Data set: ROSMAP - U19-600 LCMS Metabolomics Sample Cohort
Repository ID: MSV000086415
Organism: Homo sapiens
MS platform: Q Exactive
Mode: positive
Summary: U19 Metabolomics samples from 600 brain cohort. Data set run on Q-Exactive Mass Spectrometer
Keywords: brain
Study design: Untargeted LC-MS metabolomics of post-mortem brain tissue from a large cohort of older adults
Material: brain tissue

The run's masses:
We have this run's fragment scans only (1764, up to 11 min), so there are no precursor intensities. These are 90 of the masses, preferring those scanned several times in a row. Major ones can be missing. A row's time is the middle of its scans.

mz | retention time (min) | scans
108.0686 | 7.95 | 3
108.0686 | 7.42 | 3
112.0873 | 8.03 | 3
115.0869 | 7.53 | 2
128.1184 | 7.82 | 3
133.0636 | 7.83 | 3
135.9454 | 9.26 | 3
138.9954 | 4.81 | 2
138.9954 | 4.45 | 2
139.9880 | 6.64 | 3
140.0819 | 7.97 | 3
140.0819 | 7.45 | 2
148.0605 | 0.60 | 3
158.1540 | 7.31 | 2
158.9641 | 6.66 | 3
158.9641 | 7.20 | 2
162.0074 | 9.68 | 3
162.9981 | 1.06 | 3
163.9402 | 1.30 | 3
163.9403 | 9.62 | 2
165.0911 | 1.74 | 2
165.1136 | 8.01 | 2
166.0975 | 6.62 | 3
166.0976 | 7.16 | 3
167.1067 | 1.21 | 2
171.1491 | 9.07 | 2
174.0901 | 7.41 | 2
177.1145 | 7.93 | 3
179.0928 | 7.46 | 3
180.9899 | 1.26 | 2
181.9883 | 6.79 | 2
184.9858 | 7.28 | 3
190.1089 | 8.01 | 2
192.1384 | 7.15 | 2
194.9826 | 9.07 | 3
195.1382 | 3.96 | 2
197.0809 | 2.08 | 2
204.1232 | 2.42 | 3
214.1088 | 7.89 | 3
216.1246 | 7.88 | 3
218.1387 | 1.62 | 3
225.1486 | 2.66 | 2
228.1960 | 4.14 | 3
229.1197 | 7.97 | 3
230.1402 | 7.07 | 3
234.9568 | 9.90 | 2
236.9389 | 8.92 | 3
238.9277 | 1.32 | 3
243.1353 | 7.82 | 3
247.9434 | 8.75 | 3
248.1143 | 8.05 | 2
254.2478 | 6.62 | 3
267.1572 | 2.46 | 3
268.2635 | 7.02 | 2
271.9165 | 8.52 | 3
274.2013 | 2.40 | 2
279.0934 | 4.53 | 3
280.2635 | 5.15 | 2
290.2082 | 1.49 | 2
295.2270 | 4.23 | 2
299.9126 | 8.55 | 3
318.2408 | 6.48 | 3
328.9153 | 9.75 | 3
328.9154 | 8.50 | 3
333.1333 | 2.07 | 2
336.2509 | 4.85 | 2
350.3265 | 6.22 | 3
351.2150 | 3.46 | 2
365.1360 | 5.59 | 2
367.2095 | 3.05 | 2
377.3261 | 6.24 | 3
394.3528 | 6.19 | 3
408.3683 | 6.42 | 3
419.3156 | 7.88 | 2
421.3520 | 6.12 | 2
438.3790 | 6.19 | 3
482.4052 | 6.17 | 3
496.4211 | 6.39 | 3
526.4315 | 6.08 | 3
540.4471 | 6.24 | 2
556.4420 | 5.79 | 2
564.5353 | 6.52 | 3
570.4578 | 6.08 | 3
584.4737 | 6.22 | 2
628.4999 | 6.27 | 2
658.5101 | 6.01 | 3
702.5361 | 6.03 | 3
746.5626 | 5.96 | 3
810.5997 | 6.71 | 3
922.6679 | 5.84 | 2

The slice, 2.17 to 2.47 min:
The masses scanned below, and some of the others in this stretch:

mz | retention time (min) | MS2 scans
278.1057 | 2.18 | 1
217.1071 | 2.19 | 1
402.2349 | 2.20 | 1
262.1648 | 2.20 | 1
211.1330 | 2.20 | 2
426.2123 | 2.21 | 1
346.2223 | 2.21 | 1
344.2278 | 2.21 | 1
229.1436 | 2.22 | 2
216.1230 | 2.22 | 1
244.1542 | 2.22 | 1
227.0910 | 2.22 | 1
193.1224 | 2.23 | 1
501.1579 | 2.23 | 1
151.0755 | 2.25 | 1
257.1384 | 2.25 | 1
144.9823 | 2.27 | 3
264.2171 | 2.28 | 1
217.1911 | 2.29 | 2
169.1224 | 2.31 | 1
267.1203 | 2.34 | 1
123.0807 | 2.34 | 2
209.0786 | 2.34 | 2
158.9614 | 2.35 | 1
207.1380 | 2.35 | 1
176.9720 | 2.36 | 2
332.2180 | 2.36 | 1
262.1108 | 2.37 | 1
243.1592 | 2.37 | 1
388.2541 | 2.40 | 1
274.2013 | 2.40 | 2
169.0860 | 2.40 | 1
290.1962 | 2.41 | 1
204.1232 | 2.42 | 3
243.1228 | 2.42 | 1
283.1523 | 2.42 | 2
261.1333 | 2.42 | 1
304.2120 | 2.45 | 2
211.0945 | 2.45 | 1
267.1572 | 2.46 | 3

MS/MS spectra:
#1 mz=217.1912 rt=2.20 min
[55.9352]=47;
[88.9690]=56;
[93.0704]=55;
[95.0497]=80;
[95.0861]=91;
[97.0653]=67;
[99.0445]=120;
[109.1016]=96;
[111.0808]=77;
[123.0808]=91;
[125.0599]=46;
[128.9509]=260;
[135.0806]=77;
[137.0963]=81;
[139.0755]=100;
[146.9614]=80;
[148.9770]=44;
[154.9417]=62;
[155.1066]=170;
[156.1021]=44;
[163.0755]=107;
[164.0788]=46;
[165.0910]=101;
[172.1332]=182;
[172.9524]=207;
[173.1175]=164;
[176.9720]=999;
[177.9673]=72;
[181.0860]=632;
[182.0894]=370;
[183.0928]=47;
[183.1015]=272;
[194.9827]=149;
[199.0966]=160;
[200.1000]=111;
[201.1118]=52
Best ion formula, uncertain: C11H25N2O2+. This ion alone may not settle the call. Some main peaks are unassigned, so the spectrum may be mixed.

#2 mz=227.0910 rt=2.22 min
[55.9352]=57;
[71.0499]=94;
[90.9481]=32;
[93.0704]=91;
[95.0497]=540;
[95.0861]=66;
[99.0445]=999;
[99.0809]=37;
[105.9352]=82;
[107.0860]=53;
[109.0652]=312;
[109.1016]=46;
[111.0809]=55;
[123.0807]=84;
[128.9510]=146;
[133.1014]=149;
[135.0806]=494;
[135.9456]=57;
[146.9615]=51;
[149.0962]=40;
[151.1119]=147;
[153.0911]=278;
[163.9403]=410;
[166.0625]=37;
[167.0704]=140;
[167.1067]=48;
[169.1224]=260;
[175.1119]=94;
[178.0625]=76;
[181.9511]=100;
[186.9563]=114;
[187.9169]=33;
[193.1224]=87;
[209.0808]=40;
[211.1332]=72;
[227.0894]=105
Best ion formula, uncertain: C11H15O5+. Confidence 0.87.
Peak formulas, by exact mass: 227.0894 = precursor; 209.0808 = C11H13O4+ (loss of H2O); 167.0704 = C9H11O3+ (loss of C2H4O2); 153.0911 = C9H13O2+ (loss of C2H2O3); 149.0962 = C10H13O+ (loss of CH2O4); 135.0806 = C9H11O+ (loss of C2H4O4); 123.0807 = C8H11O+; 111.0809 = C7H11O+; 109.1016 = C8H13+; 109.0652 = C7H9O+; 107.0860 = C8H11+; 99.0445 = C5H7O2+; 95.0861 = C7H11+; 95.0497 = C6H7O+; 93.0704 = C7H9+; 71.0499 = C4H7O+

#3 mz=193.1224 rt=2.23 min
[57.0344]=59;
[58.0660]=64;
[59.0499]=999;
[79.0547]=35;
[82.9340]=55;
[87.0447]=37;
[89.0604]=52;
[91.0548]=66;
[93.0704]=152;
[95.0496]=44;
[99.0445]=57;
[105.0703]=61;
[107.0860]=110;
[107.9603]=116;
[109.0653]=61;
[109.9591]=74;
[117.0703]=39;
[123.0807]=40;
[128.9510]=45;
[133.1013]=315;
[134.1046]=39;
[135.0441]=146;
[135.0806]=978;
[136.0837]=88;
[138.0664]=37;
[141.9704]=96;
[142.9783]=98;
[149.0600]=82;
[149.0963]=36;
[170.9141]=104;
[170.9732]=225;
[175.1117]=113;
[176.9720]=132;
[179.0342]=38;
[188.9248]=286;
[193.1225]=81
The ion is C12H17O2+. Confidence 1.00.
Peak formulas, by exact mass: 193.1225 = precursor; 175.1117 = C12H15O+ (loss of H2O); 149.0600 = C9H9O2+ (loss of C3H8); 135.0806 = C9H11O+ (loss of C3H6O); 135.0441 = C8H7O2+ (loss of C4H10); 133.1013 = C10H13+ (loss of C2H4O2); 123.0807 = C8H11O+ (loss of C4H6O); 109.0653 = C7H9O+ (loss of C5H8O); 107.0860 = C8H11+ (loss of C4H6O2); 105.0703 = C8H9+ (loss of C4H8O2); 99.0445 = C5H7O2+ (loss of C7H10); 95.0496 = C6H7O+ (loss of C6H10O); 93.0704 = C7H9+; 91.0548 = C7H7+; 59.0499 = C3H7O+; 57.0344 = C3H5O+
Chance of each structure for C12H16O2 [M+H]+: 0.19 4-Methyl-2-(1-phenylethyl)-1,3-dioxolane, CC1COC(C(C)c2ccccc2)O1; 0.81 something else

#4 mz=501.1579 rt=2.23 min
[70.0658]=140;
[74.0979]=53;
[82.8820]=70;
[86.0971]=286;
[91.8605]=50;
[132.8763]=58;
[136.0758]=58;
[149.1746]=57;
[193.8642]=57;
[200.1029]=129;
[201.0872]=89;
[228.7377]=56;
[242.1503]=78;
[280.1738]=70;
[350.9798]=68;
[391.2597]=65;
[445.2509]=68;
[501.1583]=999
Small ions: 136.0758 C8H10NO+, 86.0971 C5H12N+. No formula scored well. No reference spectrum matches.

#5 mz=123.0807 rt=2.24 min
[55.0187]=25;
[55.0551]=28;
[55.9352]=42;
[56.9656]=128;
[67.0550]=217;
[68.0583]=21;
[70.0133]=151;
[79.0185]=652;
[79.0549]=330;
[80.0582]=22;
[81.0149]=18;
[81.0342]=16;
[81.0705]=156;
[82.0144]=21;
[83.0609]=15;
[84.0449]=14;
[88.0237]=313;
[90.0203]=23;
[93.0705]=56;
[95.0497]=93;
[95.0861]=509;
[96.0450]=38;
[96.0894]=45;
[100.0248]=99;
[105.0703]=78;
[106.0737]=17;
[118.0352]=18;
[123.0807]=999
Ion C8H11O+, likely [M+H]+ of C8H10O; structure open. Confidence 0.86.
Peak formulas, by exact mass: 123.0807 = precursor; 105.0703 = C8H9+ (loss of H2O); 95.0861 = C7H11+ (loss of CO); 95.0497 = C6H7O+ (loss of C2H4); 93.0705 = C7H9+ (loss of CH2O); 81.0705 = C6H9+ (loss of C2H2O); 79.0549 = C6H7+ (loss of C2H4O); 79.0185 = C5H3O+ (loss of C3H8); 67.0550 = C5H7+ (loss of C3H4O); 55.0551 = C4H7+ (loss of C4H4O)

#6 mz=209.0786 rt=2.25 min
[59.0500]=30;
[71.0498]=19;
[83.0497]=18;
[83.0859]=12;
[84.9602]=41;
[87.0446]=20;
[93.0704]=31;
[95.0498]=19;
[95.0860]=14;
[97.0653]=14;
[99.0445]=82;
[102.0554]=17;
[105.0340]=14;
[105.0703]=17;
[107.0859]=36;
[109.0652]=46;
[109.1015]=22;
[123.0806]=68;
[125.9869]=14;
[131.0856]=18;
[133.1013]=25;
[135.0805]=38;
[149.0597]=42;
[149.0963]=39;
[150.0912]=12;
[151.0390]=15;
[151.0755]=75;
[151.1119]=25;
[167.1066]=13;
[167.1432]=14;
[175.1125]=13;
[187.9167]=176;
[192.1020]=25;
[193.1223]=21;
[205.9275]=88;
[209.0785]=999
Ion C9H14NaO4+, likely [M+Na]+ of C9H14O4; structure open. Confidence 0.74.
Peak formulas, by exact mass: 209.0785 = precursor; 151.0755 = C9H11O2+; 149.0597 = C9H9O2+; 135.0805 = C9H11O+; 123.0806 = C8H11O+ (loss of CH3NaO3); 109.0652 = C7H9O+; 107.0859 = C8H11+; 105.0703 = C8H9+; 105.0340 = C7H5O+; 99.0445 = C5H7O2+; 97.0653 = C6H9O+; 95.0860 = C7H11+; 95.0498 = C6H7O+; 93.0704 = C7H9+; 87.0446 = C4H7O2+; 83.0859 = C6H11+; 83.0497 = C5H7O+; 71.0498 = C4H7O+; 59.0500 = C3H7O+

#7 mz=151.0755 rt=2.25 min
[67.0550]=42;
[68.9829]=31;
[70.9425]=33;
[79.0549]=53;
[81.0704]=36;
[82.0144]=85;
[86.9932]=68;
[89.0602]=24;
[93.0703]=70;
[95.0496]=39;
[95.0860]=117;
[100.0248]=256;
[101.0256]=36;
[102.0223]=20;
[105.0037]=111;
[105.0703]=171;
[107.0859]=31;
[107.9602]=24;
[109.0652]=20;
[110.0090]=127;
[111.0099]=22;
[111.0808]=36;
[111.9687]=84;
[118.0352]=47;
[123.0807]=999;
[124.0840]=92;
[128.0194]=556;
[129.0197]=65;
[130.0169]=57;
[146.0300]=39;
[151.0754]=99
The ion is C9H11O2+. Confidence 0.96.
Peak formulas, by exact mass: 151.0754 = precursor; 123.0807 = C8H11O+ (loss of CO); 105.0703 = C8H9+ (loss of CH2O2); 95.0860 = C7H11+ (loss of C2O2); 93.0703 = C7H9+ (loss of C2H2O2); 79.0549 = C6H7+ (loss of C3H4O2); 67.0550 = C5H7+ (loss of C4H4O2)

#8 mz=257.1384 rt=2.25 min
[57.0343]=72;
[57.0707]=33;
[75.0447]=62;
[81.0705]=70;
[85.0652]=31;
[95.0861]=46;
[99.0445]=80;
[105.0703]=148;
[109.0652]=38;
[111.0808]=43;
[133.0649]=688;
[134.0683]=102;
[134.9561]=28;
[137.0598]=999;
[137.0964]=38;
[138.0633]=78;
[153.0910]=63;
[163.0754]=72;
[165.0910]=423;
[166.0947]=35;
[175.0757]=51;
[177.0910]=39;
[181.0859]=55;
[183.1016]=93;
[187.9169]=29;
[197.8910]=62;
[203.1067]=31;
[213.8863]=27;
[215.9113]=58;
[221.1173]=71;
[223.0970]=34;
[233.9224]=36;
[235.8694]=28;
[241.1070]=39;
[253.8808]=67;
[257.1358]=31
Ion C13H21O5+, likely [M+H]+ of C13H20O5; structure open. Confidence 0.96.
Peak formulas, by exact mass: 221.1173 = C13H17O3+ (loss of 2 H2O); 183.1016 = C10H15O3+ (loss of C3H6O2); 181.0859 = C10H13O3+ (loss of C3H8O2); 175.0757 = C11H11O2+; 165.0910 = C10H13O2+ (loss of C3H8O3); 163.0754 = C10H11O2+; 153.0910 = C9H13O2+; 137.0598 = C8H9O2+; 133.0649 = C9H9O+; 111.0808 = C7H11O+; 105.0703 = C8H9+; 99.0445 = C5H7O2+; 95.0861 = C7H11+; 81.0705 = C6H9+; 75.0447 = C3H7O2+; 57.0343 = C3H5O+
Chance of each structure for C13H20O5 [M+H]+: 0.17 2-[4-(3-Hydroxypropyl)-2-methoxyphenoxy]-1,3-propanediol, COc1cc(CCCO)ccc1OC(CO)CO; 0.83 something else

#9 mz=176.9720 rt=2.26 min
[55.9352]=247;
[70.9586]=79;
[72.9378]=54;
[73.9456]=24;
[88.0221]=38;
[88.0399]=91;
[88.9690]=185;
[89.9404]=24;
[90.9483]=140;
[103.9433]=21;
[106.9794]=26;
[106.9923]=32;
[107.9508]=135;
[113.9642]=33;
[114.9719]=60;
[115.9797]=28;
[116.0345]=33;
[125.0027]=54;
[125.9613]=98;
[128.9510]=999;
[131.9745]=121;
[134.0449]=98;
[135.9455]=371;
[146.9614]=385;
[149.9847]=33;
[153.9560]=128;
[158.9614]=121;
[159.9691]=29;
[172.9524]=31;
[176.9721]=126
Reads as inorganic or metal-containing ion. Confidence 0.80.

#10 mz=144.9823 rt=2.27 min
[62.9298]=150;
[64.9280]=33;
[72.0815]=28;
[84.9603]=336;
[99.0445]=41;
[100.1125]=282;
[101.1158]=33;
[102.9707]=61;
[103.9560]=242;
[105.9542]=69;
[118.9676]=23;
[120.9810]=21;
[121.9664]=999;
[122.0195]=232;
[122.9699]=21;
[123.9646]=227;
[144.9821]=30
Reads as inorganic or metal-containing ion. Confidence 0.80.

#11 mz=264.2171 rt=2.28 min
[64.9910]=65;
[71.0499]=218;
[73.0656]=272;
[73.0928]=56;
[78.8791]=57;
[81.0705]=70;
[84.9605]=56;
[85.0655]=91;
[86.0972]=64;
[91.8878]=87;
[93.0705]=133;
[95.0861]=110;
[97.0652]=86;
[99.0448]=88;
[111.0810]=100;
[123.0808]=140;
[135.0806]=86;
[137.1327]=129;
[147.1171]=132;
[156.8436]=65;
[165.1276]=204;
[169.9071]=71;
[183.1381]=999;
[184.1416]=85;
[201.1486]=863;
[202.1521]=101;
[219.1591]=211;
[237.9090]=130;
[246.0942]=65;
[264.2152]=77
The ion is C13H30NO4+. Confidence 0.91.
Peak formulas, by exact mass: 264.2152 = precursor; 219.1591 = C11H23O4+ (loss of C2H7N); 201.1486 = C11H21O3+; 183.1381 = C11H19O2+; 165.1276 = C11H17O+; 147.1171 = C11H15+; 137.1327 = C10H17+; 135.0806 = C9H11O+; 123.0808 = C8H11O+; 111.0810 = C7H11O+; 99.0448 = C5H7O2+; 97.0652 = C6H9O+; 95.0861 = C7H11+; 93.0705 = C7H9+; 85.0655 = C5H9O+; 81.0705 = C6H9+; 73.0656 = C4H9O+; 71.0499 = C4H7O+

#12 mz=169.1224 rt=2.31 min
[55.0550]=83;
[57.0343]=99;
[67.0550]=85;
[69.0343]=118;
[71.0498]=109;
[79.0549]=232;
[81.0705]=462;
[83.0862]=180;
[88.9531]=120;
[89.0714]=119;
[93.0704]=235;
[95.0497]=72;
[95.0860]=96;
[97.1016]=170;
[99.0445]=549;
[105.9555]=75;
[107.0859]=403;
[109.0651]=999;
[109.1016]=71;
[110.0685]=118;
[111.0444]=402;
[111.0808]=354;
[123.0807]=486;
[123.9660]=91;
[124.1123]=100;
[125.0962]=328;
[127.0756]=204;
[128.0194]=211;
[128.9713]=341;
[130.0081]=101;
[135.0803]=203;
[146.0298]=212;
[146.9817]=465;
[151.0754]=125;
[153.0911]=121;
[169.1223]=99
Ion C10H17O2+, likely [M+H]+ of C10H16O2; structure open. Confidence 0.89.
Peak formulas, by exact mass: 169.1223 = precursor; 153.0911 = C9H13O2+ (loss of CH4); 135.0803 = C9H11O+; 127.0756 = C7H11O2+ (loss of C3H6); 125.0962 = C8H13O+ (loss of C2H4O); 123.0807 = C8H11O+ (loss of C2H6O); 111.0808 = C7H11O+ (loss of C3H6O); 111.0444 = C6H7O2+ (loss of C4H10); 109.1016 = C8H13+ (loss of C2H4O2); 109.0651 = C7H9O+ (loss of C3H8O); 107.0859 = C8H11+ (loss of C2H6O2); 99.0445 = C5H7O2+ (loss of C5H10); 97.1016 = C7H13+ (loss of C3H4O2); 95.0860 = C7H11+ (loss of C3H6O2); 95.0497 = C6H7O+ (loss of C4H10O); 93.0704 = C7H9+ (loss of C3H8O2); 83.0862 = C6H11+ (loss of C4H6O2); 81.0705 = C6H9+ (loss of C4H8O2); 79.0549 = C6H7+ (loss of C4H10O2); 71.0498 = C4H7O+ (loss of C6H10O); 69.0343 = C4H5O+; 67.0550 = C5H7+; 57.0343 = C3H5O+; 55.0550 = C4H7+

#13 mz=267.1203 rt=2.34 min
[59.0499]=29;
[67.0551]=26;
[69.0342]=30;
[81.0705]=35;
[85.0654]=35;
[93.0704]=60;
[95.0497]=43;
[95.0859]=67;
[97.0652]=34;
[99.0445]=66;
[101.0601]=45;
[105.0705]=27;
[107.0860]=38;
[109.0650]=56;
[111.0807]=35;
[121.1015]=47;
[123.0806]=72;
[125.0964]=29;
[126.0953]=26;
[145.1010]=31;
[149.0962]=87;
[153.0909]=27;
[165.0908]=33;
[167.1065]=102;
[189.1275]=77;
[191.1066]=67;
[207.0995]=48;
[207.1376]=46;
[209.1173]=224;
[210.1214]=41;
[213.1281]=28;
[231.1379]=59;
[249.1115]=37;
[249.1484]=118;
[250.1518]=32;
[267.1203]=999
Ion C12H20NaO5+, likely [M+Na]+ of C12H20O5; structure open. Confidence 0.83.
Peak formulas, by exact mass: 267.1203 = precursor; 209.1173 = C12H17O3+; 207.0995 = C10H16NaO3+ (loss of C2H4O2); 191.1066 = C12H15O2+; 167.1065 = C10H15O2+; 165.0908 = C10H13O2+; 153.0909 = C9H13O2+; 149.0962 = C10H13O+; 145.1010 = C11H13+; 125.0964 = C8H13O+; 123.0806 = C8H11O+; 121.1015 = C9H13+; 111.0807 = C7H11O+; 109.0650 = C7H9O+; 107.0860 = C8H11+; 105.0705 = C8H9+; 101.0601 = C5H9O2+; 99.0445 = C5H7O2+; 97.0652 = C6H9O+; 95.0859 = C7H11+; 95.0497 = C6H7O+; 93.0704 = C7H9+; 85.0654 = C5H9O+; 81.0705 = C6H9+; 69.0342 = C4H5O+; 67.0551 = C5H7+; 59.0499 = C3H7O+

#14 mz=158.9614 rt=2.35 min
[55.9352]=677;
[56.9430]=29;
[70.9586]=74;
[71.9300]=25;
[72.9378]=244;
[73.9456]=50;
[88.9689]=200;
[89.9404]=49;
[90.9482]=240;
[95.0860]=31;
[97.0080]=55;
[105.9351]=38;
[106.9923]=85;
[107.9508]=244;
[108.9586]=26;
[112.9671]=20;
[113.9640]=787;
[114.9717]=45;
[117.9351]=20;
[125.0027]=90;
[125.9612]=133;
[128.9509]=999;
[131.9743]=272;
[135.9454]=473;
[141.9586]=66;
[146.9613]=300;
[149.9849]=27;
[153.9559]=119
Reads as salt cluster ion. Confidence 0.80.

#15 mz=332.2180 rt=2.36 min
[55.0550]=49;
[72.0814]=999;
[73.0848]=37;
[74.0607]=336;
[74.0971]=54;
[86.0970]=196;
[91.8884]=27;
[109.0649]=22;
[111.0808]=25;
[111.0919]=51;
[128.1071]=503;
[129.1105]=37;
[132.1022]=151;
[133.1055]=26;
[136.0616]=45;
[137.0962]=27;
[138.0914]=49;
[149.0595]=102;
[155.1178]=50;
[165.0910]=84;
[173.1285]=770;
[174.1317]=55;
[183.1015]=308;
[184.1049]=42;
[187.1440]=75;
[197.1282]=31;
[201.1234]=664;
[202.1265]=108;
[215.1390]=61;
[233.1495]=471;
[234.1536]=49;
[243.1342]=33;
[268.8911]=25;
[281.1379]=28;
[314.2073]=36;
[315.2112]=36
Ion C15H30N3O5+, likely [M+H]+ of C15H29N3O5; structure open. Confidence 0.97. Class: Polypeptides.
Peak formulas, by exact mass: 233.1495 = C10H21N2O4+ (loss of C5H9NO); 215.1390 = C10H19N2O3+; 201.1234 = C9H17N2O3+; 187.1440 = C9H19N2O2+; 183.1015 = C10H15O3+; 173.1285 = C8H17N2O2+; 165.0910 = C10H13O2+; 155.1178 = C8H15N2O+; 149.0595 = C9H9O2+; 138.0914 = C8H12NO+; 136.0616 = C4H10NO4+; 132.1022 = C6H14NO2+; 128.1071 = C7H14NO+; 111.0919 = C6H11N2+; 86.0970 = C5H12N+; 74.0971 = C4H12N+; 74.0607 = C3H8NO+; 72.0814 = C4H10N+; 55.0550 = C4H7+
Chance of each structure for C15H29N3O5 [M+H]+: 0.16 Val-Thr-Leu, CC(C)CC(NC(=O)C(NC(=O)C(N)C(C)C)C(C)O)C(=O)O; 0.06 Val-Thr-Ile, CCC(C)C(NC(=O)C(NC(=O)C(N)C(C)C)C(C)O)C(=O)O; 0.78 something else

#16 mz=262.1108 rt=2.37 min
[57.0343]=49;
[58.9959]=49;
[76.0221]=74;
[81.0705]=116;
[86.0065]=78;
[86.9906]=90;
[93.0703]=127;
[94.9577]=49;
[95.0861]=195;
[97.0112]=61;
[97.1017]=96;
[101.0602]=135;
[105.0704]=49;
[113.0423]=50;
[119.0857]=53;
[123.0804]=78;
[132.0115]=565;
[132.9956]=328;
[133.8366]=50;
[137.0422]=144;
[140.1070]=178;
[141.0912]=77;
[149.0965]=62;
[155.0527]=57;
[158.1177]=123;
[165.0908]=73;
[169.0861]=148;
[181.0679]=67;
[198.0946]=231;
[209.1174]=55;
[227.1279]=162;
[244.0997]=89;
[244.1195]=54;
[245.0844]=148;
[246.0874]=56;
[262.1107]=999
Ion C11H20NO4S+, likely [M+H]+ of C11H19NO4S; structure open. Confidence 0.77.
Peak formulas, by exact mass: 262.1107 = precursor; 245.0844 = C11H17O4S+ (loss of NH3); 198.0946 = C10H16NOS+ (loss of CH2O2 + H2O); 181.0679 = C10H13OS+; 169.0861 = C9H13O3+ (loss of C2H7NOS); 165.0908 = C10H13O2+; 158.1177 = C8H16NO2+; 155.0527 = C8H11OS+; 149.0965 = C10H13O+; 141.0912 = C8H13O2+; 140.1070 = C8H14NO+; 137.0422 = C8H9S+; 132.9956 = C4H5O3S+; 132.0115 = C4H6NO2S+; 123.0804 = C8H11O+; 119.0857 = C9H11+; 113.0423 = C6H9S+; 105.0704 = C8H9+; 101.0602 = C5H9O2+; 97.1017 = C7H13+; 97.0112 = C5H5S+; 95.0861 = C7H11+; 93.0703 = C7H9+; 86.9906 = C3H3OS+; 86.0065 = C3H4NS+; 81.0705 = C6H9+; 76.0221 = C2H6NS+; 58.9959 = C2H3S+; 57.0343 = C3H5O+
Chance of each structure for C11H19NO4S [M+H]+: 0.20 O=C(O)CCCCCCC1NC(C(=O)O)CS1 (in silico); 0.80 something else

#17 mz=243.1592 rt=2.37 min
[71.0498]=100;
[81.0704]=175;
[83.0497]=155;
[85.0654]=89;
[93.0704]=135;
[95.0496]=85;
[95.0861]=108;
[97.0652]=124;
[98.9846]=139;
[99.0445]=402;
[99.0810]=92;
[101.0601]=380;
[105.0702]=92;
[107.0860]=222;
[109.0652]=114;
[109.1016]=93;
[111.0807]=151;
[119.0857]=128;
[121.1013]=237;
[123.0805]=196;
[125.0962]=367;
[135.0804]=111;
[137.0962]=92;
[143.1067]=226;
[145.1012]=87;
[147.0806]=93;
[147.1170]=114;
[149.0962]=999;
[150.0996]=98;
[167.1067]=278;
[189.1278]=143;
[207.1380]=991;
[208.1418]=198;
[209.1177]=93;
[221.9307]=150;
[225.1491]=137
Ion C13H23O4+, likely [M+H]+ of C13H22O4; structure open. Confidence 0.91.
Peak formulas, by exact mass: 225.1491 = C13H21O3+ (loss of H2O); 209.1177 = C12H17O3+; 207.1380 = C13H19O2+ (loss of 2 H2O); 189.1278 = C13H17O+ (loss of 3 H2O); 167.1067 = C10H15O2+ (loss of C3H8O2); 149.0962 = C10H13O+; 147.1170 = C11H15+; 147.0806 = C10H11O+; 145.1012 = C11H13+; 143.1067 = C8H15O2+; 137.0962 = C9H13O+; 125.0962 = C8H13O+; 123.0805 = C8H11O+; 121.1013 = C9H13+; 119.0857 = C9H11+; 111.0807 = C7H11O+; 109.1016 = C8H13+; 109.0652 = C7H9O+; 107.0860 = C8H11+; 105.0702 = C8H9+; 101.0601 = C5H9O2+; 99.0810 = C6H11O+; 99.0445 = C5H7O2+; 97.0652 = C6H9O+; 95.0861 = C7H11+; 95.0496 = C6H7O+; 93.0704 = C7H9+; 85.0654 = C5H9O+; 83.0497 = C5H7O+; 81.0704 = C6H9+; 71.0498 = C4H7O+

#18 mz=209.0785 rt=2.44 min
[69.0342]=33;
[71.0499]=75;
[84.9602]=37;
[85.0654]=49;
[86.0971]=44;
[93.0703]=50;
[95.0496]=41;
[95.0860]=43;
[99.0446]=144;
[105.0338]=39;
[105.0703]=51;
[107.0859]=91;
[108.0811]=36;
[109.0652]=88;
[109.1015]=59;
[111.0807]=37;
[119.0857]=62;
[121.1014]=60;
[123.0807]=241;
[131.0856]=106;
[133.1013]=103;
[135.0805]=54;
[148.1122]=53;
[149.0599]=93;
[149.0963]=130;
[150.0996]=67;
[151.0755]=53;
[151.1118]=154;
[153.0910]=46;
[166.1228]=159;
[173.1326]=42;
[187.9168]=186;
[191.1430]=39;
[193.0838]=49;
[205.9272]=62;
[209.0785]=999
Small ions: 123.0807 C8H11O+, 111.0807 C7H11O+, 109.1015 C8H13+, 109.0652 C7H9O+, 107.0859 C8H11+, 99.0446 C5H7O2+, 95.0860 C7H11+, 95.0496 C6H7O+, 93.0703 C7H9+, 85.0654 C5H9O+. No formula scored well. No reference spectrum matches.

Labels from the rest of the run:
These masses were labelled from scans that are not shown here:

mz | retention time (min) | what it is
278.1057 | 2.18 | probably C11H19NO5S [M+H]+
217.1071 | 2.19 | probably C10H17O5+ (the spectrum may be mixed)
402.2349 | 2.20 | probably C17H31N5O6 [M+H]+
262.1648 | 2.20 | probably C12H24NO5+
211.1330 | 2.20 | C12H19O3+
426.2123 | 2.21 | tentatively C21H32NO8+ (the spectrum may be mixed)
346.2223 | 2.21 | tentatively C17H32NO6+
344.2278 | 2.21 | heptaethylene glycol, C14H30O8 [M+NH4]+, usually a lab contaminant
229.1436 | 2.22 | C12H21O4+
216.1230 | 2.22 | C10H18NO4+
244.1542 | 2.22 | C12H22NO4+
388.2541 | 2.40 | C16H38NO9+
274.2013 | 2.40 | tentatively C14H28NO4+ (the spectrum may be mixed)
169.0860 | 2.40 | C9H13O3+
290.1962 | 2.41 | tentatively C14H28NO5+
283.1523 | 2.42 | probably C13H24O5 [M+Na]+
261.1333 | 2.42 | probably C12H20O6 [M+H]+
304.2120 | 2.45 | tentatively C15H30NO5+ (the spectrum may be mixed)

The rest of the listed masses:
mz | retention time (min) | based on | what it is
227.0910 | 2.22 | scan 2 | tentatively C11H15O5+
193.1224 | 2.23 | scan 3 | C12H17O2+
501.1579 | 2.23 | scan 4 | unlabelled
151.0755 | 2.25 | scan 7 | C9H11O2+
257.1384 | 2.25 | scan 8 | probably C13H20O5 [M+H]+
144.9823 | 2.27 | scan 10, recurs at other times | probably an inorganic or metal-containing ion (perhaps background, or a peak's tail)
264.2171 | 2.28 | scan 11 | C13H30NO4+
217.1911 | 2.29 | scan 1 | tentatively C11H25N2O2+ (the spectrum may be mixed)
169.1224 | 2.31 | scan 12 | probably C10H16O2 [M+H]+
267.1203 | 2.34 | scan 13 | probably C12H20O5 [M+Na]+
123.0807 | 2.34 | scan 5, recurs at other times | probably C8H10O [M+H]+ (perhaps background, or a peak's tail)
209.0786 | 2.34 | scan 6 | probably C9H14O4 [M+Na]+
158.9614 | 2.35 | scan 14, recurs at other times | probably a salt cluster ion (perhaps background, or a peak's tail)
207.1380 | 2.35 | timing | probably [M+H-2H2O]+ of the molecule that gives 243.1592 (C13H22O4)
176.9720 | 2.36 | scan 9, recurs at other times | probably an inorganic or metal-containing ion (perhaps background, or a peak's tail)
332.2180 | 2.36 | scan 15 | probably C15H29N3O5 [M+H]+
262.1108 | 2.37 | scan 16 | probably C11H19NO4S [M+H]+
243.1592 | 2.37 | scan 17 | probably C13H22O4 [M+H]+
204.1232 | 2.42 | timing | probably [M+NH4]+ of the molecule that gives 209.0786 (C9H14O4)
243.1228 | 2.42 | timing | probably [M+H-H2O]+ of the molecule that gives 261.1333 (C12H20O6)
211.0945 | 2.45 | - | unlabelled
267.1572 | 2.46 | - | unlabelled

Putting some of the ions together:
- At 2.34 min, 2 masses probably come from one molecule, C9H14O4: 209.0786 [M+Na]+ and 204.1232 [M+NH4]+.
- At 2.37 min, 2 masses probably come from one molecule, C13H22O4: 243.1592 [M+H]+ and 207.1380 [M+H-2H2O]+.
- At 2.42 min, 2 masses probably come from one molecule, C12H20O6: 261.1333 [M+H]+ and 243.1228 [M+H-H2O]+.